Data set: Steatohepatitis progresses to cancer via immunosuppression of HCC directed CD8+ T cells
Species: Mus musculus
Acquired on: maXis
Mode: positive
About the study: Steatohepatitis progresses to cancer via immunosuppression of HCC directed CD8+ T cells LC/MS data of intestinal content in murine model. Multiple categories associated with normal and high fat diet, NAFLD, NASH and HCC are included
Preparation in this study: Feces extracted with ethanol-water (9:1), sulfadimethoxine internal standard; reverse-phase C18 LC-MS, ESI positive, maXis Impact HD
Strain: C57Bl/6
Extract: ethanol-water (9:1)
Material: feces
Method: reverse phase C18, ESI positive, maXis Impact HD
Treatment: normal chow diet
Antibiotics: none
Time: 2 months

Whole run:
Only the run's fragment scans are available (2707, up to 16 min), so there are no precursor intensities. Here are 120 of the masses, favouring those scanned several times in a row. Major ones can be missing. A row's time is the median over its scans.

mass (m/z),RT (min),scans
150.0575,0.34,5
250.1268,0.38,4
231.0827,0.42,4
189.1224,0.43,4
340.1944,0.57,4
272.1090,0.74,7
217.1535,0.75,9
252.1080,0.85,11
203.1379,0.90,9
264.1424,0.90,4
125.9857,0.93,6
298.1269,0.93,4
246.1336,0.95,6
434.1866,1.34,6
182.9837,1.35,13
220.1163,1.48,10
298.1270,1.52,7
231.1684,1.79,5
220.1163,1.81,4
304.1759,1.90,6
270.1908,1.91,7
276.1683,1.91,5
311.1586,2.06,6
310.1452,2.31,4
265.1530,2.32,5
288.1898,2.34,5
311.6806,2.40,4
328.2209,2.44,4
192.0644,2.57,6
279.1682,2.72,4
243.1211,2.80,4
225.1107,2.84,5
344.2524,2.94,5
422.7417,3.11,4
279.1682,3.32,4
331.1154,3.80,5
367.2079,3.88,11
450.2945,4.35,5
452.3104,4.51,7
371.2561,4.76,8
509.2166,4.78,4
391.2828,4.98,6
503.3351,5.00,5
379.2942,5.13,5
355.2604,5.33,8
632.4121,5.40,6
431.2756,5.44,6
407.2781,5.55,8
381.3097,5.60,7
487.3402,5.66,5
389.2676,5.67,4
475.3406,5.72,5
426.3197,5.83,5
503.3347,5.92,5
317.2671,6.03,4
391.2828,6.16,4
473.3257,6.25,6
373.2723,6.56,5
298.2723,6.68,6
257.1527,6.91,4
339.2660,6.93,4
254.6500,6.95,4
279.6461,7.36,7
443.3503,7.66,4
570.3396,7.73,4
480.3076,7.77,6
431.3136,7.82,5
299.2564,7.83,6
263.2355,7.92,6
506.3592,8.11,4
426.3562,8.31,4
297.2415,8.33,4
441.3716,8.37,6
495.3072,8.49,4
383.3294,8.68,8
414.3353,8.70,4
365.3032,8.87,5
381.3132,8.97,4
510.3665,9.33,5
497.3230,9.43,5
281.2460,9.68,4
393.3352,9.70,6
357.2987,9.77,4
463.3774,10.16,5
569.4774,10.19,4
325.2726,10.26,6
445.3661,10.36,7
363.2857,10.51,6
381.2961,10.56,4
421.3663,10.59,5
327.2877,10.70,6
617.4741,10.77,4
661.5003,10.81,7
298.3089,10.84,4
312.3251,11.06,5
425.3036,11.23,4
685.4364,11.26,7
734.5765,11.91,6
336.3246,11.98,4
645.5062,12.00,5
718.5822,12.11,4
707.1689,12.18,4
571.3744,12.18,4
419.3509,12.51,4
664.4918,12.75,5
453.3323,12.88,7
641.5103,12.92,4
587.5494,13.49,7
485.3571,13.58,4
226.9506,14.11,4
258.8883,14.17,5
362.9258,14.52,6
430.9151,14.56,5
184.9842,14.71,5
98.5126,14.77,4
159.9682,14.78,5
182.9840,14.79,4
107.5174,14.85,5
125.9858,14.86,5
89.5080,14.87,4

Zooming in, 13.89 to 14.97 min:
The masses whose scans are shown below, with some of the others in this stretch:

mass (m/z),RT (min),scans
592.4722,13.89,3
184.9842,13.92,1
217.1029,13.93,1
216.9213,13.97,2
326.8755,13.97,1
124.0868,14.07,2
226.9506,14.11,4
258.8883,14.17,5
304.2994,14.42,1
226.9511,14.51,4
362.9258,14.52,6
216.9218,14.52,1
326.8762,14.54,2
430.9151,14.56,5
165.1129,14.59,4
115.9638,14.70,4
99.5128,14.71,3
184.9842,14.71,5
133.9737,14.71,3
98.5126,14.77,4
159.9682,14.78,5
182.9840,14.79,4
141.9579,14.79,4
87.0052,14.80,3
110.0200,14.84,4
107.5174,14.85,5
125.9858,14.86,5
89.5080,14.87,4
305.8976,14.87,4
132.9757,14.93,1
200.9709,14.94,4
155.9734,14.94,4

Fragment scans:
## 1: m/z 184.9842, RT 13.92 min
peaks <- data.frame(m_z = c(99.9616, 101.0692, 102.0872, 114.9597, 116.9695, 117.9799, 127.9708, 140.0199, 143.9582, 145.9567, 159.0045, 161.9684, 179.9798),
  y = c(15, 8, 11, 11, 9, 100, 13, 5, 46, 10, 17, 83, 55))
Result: Likely inorganic or metal-containing ion.

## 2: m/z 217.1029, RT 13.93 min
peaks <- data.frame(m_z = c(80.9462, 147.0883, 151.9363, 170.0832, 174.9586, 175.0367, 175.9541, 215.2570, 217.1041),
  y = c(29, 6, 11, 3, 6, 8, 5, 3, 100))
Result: Likely inorganic or metal-containing ion. This scan alone may not settle the call.

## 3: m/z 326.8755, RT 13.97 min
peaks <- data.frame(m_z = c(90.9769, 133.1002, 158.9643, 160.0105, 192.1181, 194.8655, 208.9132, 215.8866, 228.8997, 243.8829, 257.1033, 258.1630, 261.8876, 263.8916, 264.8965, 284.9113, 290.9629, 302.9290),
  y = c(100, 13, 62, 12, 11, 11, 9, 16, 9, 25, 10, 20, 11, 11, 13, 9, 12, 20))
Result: Likely inorganic or metal-containing ion. This scan alone may not settle the call.

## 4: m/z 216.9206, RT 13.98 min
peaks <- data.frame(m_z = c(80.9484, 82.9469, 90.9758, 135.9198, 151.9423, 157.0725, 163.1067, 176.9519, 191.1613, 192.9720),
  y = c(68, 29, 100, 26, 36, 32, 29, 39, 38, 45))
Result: Reads as salt cluster ion (C2O2ClF3Na3+). This scan alone may not settle the call.

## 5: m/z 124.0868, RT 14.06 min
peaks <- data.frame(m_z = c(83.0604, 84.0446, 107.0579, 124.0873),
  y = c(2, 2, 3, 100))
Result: Composition C6H10N3+; not identified further. This scan alone may not settle the call.

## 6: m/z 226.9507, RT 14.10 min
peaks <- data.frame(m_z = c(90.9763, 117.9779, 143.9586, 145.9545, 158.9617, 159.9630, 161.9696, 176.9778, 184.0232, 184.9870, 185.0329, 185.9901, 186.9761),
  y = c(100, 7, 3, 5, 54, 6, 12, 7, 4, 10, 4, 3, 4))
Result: Likely salt cluster ion.

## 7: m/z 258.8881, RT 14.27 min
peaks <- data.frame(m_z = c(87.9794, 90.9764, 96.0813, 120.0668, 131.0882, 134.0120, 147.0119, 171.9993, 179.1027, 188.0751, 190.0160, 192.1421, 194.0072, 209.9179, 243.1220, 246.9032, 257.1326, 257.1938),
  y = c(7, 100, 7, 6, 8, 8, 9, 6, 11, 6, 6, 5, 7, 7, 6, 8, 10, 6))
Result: Reads as salt cluster ion (CH5O4Cl2Na3K+). This scan alone may not settle the call.

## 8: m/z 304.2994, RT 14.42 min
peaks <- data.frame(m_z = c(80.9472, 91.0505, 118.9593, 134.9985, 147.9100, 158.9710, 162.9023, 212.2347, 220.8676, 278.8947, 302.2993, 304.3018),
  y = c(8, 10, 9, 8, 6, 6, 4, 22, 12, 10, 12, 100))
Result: Tentative composition C21H38N+.

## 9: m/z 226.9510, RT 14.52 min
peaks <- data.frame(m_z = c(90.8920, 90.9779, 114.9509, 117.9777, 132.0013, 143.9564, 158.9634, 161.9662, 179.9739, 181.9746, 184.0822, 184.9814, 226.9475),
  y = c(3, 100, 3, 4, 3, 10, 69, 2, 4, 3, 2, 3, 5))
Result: Likely salt cluster ion.

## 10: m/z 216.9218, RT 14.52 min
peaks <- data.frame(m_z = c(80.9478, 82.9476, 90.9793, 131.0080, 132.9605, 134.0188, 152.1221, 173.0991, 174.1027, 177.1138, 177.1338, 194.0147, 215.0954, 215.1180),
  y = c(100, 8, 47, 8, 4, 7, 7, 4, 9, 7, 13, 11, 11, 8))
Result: Tentative composition C5H4Cl3O3+. This scan alone may not settle the call. Much of the strong signal is not assigned to this ion.

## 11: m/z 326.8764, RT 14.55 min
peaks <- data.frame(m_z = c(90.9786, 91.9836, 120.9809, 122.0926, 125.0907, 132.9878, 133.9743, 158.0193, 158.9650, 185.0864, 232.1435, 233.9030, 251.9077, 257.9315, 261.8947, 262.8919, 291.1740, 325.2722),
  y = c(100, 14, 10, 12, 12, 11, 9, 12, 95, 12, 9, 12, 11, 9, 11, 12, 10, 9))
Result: Likely inorganic or metal-containing ion. This scan alone may not settle the call.

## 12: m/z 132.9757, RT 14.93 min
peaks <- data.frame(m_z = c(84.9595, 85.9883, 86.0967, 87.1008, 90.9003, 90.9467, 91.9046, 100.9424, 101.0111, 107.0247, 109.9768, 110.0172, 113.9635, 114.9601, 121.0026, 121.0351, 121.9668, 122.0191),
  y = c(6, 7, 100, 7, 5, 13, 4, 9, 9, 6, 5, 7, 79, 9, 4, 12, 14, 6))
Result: Likely inorganic or metal-containing ion. This scan alone may not settle the call.

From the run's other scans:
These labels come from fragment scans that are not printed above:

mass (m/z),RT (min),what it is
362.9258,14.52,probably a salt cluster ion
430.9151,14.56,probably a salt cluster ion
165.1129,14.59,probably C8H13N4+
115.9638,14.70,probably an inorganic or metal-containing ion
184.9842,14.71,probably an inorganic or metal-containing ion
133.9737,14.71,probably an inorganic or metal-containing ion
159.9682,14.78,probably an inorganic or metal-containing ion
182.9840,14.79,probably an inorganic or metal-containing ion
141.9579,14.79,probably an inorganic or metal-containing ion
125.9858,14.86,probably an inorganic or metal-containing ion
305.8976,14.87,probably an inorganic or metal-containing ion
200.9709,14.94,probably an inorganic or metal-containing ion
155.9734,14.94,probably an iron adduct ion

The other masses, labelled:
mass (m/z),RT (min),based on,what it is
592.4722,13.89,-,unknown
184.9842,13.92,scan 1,probably an inorganic or metal-containing ion
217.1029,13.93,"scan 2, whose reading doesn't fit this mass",unknown
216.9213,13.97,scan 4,probably a salt cluster ion
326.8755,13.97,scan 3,probably an inorganic or metal-containing ion
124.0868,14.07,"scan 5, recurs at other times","probably C6H10N3+ (perhaps background, or a peak's tail)"
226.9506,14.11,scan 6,probably a salt cluster ion
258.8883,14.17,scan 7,probably a salt cluster ion
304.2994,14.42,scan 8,tentatively C21H38N+
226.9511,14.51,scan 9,probably a salt cluster ion
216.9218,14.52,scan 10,tentatively C5H4Cl3O3+ (the spectrum may be mixed)
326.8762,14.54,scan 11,probably an inorganic or metal-containing ion
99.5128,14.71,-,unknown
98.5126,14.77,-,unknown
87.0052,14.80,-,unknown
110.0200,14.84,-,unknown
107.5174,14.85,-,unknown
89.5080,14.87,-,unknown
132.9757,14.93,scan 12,probably an inorganic or metal-containing ion